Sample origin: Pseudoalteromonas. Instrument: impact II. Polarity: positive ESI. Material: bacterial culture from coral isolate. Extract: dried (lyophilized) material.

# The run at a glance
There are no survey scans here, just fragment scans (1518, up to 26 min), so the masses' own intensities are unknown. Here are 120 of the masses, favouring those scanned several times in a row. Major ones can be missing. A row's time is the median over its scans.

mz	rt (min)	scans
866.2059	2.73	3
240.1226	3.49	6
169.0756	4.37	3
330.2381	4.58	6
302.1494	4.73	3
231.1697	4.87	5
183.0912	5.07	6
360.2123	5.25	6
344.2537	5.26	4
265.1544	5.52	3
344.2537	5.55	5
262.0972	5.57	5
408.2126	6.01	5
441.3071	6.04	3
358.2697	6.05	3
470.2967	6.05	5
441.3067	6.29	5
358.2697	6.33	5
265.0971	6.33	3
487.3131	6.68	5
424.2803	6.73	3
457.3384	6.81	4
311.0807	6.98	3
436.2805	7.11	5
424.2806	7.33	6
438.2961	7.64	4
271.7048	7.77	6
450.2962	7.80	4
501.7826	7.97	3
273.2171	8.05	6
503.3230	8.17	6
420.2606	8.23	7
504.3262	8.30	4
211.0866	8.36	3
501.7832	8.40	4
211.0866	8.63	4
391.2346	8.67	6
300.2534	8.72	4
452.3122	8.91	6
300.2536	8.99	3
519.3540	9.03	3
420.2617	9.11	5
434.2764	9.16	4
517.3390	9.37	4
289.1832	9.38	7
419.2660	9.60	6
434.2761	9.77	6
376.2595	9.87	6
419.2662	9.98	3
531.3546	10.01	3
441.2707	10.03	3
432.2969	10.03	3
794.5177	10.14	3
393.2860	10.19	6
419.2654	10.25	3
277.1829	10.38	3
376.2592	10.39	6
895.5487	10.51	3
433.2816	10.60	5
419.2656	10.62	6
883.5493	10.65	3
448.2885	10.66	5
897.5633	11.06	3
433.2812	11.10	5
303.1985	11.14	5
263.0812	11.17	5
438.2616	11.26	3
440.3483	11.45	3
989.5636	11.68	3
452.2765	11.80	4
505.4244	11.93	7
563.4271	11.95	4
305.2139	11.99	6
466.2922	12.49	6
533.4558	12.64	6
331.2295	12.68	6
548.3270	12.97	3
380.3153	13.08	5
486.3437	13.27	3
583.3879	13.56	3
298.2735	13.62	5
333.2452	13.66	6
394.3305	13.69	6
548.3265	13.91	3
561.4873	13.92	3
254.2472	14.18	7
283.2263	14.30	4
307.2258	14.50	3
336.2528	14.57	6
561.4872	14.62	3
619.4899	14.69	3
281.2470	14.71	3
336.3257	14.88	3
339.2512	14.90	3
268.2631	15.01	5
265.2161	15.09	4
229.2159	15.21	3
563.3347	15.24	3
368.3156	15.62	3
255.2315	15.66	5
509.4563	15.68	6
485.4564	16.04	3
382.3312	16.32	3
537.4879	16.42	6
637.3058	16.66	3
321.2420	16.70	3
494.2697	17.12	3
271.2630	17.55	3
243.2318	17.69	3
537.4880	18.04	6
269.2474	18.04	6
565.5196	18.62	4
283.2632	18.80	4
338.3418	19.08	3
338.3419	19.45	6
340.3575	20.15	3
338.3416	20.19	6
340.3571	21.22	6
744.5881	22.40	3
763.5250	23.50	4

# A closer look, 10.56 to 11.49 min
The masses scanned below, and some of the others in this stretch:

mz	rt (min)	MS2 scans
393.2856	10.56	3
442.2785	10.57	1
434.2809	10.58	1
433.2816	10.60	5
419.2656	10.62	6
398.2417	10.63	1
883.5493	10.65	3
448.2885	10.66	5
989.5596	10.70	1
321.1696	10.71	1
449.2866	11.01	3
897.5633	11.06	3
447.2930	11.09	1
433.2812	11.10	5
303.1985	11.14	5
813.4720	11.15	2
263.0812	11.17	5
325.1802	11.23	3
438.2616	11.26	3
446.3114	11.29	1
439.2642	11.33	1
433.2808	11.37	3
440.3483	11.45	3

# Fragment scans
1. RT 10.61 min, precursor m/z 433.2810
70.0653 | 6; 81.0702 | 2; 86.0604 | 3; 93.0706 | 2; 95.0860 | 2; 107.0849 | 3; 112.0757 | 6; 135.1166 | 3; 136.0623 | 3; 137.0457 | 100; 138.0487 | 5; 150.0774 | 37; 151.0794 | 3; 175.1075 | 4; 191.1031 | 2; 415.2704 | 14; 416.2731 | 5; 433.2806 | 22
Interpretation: Losses from the precursor: H2O to 415.2704. By mass alone: 150.0774 C6H8N5+, 137.0457 C5H5N4O+, 112.0757 C6H10NO+, 70.0653 C4H8N+.

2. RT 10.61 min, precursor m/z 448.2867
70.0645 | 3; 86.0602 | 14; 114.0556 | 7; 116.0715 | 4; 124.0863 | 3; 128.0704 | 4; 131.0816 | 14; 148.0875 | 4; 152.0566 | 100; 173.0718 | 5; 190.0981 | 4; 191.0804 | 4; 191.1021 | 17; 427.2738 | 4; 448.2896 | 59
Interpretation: By mass alone: 131.0816 C5H11N2O2+, 86.0602 C4H8NO+.

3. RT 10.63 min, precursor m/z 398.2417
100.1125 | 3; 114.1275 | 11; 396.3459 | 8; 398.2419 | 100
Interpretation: [M+Na]+ of C21H33N3O3; best candidate, uncertain: CC(C)(C)C(=O)Nc1cc(NC(=O)C(C)(C)C)cc(NC(=O)C(C)(C)C)c1. Estimated probability 0.60. Likely class: Benzene and substituted derivatives. This ion alone may not settle the call.
Assigned peaks:
- m/z 100.1125 C6H14N+
- m/z 114.1275 C7H16N+
- m/z 398.2419 C21H33N3NaO3+ (precursor)

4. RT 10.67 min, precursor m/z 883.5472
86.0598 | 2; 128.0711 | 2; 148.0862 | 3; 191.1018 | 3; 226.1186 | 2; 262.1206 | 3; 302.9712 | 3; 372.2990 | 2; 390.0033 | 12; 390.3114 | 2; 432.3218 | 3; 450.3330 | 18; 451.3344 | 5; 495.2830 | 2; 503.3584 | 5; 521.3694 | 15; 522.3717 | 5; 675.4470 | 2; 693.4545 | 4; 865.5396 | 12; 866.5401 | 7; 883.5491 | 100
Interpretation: By mass alone: 148.0862 C8H10N3+, 128.0711 C6H10NO2+, 86.0598 C4H8NO+.

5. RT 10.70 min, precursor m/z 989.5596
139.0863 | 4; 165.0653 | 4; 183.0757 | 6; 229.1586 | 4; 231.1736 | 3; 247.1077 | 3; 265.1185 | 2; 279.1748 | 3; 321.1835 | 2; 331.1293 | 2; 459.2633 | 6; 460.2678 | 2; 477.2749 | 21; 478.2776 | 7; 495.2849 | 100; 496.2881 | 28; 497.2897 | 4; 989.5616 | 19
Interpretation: Ion formula probably C58H77N4O10+. Estimated probability 0.66.
Assigned peaks:
- m/z 139.0863 C7H11N2O+
- m/z 183.0757 C8H11N2O3+
- m/z 229.1586 C16H21O+
- m/z 459.2633 C29H35N2O3+
- m/z 477.2749 C29H37N2O4+
- m/z 495.2849 C29H39N2O5+
- m/z 989.5616 C58H77N4O10+ (precursor)

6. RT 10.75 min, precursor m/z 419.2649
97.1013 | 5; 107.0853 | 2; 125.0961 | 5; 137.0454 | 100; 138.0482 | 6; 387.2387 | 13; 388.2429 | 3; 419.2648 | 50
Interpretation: Formula candidates: C22H35N4O4+, score 0.63. The first would be C22H34N4O4 as [M+H]+. If C22H35N4O4+: peaks explained: 387.2387 C21H31N4O3+, 137.0454 C5H5N4O+, 125.0961 C8H13O+, 97.1013 C7H13+. Losses from the precursor: CH4O to 387.2387.

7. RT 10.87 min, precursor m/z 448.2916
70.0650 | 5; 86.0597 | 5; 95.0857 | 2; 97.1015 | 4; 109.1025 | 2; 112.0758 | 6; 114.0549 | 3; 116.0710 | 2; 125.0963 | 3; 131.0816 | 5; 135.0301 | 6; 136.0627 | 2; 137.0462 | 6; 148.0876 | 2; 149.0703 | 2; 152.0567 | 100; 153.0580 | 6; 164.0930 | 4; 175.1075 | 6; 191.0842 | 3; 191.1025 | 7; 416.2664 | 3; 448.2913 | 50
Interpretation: Likely formula C23H37N5O4 ([M+H]+, ion C23H38N5O4+). Estimated probability 0.73.
Assigned peaks:
- m/z 70.0650 C4H8N+
- m/z 86.0597 C4H8NO+
- m/z 97.1015 C7H13+
- m/z 112.0758 C6H10NO+
- m/z 131.0816 C5H11N2O2+
- m/z 135.0301 C5H3N4O+
- m/z 137.0462 C5H5N4O+
- m/z 152.0567 C5H6N5O+
- m/z 164.0930 C7H10N5+
- m/z 175.1075 C7H15N2O3+
- m/z 191.1025 C7H15N2O4+
- m/z 448.2913 C23H38N5O4+ (precursor)
Ranked candidates for C23H37N5O4 [M+H]+:
- O=C(O)CCCCCCCCCCCCCCCCC(=O)Nc1nc2[nH]cnc2c(=O)[nH]1 (in silico), p=0.20
- not listed, p=0.80

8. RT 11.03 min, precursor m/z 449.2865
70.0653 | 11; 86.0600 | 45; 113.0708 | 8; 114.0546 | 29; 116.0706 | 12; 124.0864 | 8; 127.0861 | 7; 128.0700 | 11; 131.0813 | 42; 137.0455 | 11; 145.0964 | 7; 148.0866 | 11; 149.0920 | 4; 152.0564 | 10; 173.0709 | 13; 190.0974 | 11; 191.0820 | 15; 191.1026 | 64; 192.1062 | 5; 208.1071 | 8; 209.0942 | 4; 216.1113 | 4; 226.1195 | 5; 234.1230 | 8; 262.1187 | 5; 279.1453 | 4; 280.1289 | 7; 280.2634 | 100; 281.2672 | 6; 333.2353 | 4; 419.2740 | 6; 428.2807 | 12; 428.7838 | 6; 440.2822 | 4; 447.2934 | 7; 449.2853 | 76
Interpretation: Formula candidates: C22H37N6O4+, score 0.16. By mass alone: 148.0866 C8H10N3+, 145.0964 C6H13N2O2+, 137.0455 C5H5N4O+, 131.0813 C5H11N2O2+, 127.0861 C6H11N2O+, 124.0864 C6H10N3+, 116.0706 C5H10NO2+, 114.0546 C5H8NO2+, 113.0708 C5H9N2O+, 86.0600 C4H8NO+, 70.0653 C4H8N+.

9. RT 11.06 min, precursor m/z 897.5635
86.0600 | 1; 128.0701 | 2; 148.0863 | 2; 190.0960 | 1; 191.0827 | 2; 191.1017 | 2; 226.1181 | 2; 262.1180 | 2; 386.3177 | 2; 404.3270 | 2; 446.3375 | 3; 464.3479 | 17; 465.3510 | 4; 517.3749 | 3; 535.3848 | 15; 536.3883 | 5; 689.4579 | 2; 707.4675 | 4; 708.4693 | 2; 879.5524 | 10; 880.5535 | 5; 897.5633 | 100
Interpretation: Likely formula C43H76N8O12 ([M+H]+, ion C43H77N8O12+). Estimated probability 0.77.
Assigned peaks:
- m/z 86.0600 C4H8NO+
- m/z 128.0701 C6H10NO2+
- m/z 148.0863 C8H10N3+
- m/z 191.1017 C7H15N2O4+
- m/z 226.1181 C10H16N3O3+
- m/z 262.1180 C13H16N3O3+
- m/z 404.3270 C24H42N3O2+
- m/z 446.3375 C26H44N3O3+
- m/z 879.5524 C43H75N8O11+ (H2O lost)
- m/z 897.5633 C43H77N8O12+ (precursor)
Ranked candidates for C43H76N8O12 [M+H]+:
- CCCCCCCCCCCCCCCC(=O)NC(Cc1cnc[nH]1)C(O)CC(O)CC(=O)NC(C)C(=O)NC(CCCN(O)C(C)=O)C(=O)NC(CCCN(O)C(C)=O)C(=O)O (in silico), p=0.12
- not listed, p=0.88

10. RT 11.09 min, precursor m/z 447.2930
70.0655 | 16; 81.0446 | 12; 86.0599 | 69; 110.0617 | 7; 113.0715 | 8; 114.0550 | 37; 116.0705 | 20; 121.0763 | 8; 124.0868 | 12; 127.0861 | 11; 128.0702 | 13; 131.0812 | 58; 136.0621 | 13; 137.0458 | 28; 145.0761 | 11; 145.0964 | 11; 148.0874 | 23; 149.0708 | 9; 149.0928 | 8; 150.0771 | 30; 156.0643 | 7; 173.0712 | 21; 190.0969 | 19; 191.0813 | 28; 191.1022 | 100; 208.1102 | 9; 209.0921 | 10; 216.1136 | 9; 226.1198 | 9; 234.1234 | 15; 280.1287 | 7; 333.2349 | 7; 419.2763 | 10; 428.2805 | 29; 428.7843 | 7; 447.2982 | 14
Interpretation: By mass alone: 150.0771 C6H8N5+, 145.0761 C9H9N2+, 137.0458 C5H5N4O+, 131.0812 C5H11N2O2+, 128.0702 C6H10NO2+, 127.0861 C6H11N2O+, 124.0868 C6H10N3+, 121.0763 C7H9N2+, 116.0705 C5H10NO2+, 114.0550 C5H8NO2+, 86.0599 C4H8NO+, 81.0446 C4H5N2+, 70.0655 C4H8N+.

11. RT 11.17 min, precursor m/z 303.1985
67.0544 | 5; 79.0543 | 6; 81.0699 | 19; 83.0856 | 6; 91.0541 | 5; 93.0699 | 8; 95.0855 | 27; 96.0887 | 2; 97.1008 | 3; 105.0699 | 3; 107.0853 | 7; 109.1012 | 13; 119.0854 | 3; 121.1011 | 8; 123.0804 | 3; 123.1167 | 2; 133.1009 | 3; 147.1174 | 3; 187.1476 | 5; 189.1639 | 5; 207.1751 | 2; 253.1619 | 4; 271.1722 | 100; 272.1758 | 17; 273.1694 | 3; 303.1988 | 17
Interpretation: Formula candidates: C16H31O3S+, score 0.83. If C16H31O3S+: assigned ions: 271.1722 C15H27O2S+, 189.1639 C14H21+, 187.1476 C14H19+, 121.1011 C9H13+, 109.1012 C8H13+, 107.0853 C8H11+, 95.0855 C7H11+, 93.0699 C7H9+, 91.0541 C7H7+, 83.0856 C6H11+, 81.0699 C6H9+, 79.0543 C6H7+, 67.0544 C5H7+. Losses from the precursor: CH4O to 271.1722.

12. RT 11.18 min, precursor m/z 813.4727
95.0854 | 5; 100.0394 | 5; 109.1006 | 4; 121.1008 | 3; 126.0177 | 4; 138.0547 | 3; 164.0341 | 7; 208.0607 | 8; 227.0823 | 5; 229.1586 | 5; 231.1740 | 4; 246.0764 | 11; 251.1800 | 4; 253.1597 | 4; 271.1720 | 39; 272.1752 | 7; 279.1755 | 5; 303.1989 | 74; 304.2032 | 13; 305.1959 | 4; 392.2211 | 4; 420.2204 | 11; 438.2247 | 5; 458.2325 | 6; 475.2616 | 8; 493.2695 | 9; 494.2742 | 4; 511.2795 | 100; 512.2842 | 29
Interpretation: By mass alone: 100.0394 C4H6NO2+, 95.0854 C7H11+.

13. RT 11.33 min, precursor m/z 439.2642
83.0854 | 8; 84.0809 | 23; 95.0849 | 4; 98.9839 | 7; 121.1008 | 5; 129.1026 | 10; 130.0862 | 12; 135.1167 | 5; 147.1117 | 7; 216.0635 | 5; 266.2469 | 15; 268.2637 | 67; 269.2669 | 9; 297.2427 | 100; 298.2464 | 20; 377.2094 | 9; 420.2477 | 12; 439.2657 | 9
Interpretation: Formula candidates: C19H39N2O9+, score 0.18. By mass alone: 130.0862 C6H12NO2+, 129.1026 C6H13N2O+, 121.1008 C9H13+, 84.0809 C5H10N+, 83.0854 C6H11+.

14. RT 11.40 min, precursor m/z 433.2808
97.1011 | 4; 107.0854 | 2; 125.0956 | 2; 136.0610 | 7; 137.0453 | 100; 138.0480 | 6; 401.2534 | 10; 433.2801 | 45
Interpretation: Formula candidates: C23H37N4O4+, score 0.34. By mass alone: 137.0453 C5H5N4O+.

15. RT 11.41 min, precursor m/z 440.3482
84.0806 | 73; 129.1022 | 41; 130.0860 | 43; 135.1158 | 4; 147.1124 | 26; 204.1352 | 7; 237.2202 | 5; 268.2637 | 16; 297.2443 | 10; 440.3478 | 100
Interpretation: Ion formula probably C24H46N3O4+. Estimated probability 0.64.
Assigned peaks:
- m/z 84.0806 C5H10N+
- m/z 129.1022 C6H13N2O+
- m/z 130.0860 C6H12NO2+
- m/z 135.1158 C10H15+
- m/z 147.1124 C6H15N2O2+
- m/z 237.2202 C16H29O+
- m/z 268.2637 C17H34NO+ (C7H12N2O3 lost)
- m/z 297.2443 C21H31N+•
- m/z 440.3478 C24H46N3O4+ (precursor)
Ranked candidates for C24H45N3O4 [M+H]+:
- CCCCCCC=CCCCCCCCC(=O)NCC(=O)NC(CCCCN)C(=O)O (in silico), p=0.17
- not listed, p=0.83

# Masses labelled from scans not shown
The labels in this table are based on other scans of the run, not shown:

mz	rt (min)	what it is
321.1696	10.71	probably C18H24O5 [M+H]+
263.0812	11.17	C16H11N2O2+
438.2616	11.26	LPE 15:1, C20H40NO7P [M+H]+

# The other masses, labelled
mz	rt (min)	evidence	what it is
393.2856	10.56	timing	probably [M+NH4]+ of the molecule that gives 398.2417 (C21H33N3O3), usually a lab contaminant
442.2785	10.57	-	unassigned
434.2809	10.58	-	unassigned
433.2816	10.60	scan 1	unassigned
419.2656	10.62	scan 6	unassigned
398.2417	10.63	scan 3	tentatively CC(C)(C)C(=O)Nc1cc(NC(=O)C(C)(C)C)cc(NC(=O)C(C)(C)C)c1, C21H33N3O3 [M+Na]+, usually a lab contaminant
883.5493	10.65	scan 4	unassigned
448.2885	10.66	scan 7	probably C23H37N5O4 [M+H]+
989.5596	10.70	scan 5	tentatively C58H77N4O10+
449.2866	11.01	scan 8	unassigned
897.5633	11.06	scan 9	probably C43H76N8O12 [M+H]+
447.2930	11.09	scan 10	unassigned
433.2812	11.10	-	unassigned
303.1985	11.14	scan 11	unassigned
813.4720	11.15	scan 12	unassigned
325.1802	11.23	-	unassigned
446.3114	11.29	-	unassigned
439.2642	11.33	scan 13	unassigned
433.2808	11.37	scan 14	unassigned
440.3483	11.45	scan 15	tentatively C24H46N3O4+

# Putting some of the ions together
- At 10.63 min, 2 masses probably come from one molecule, tentatively CC(C)(C)C(=O)Nc1cc(NC(=O)C(C)(C)C)cc(NC(=O)C(C)(C)C)c1 (C21H33N3O3), usually a lab contaminant: 398.2417 [M+Na]+ and 393.2856 [M+NH4]+.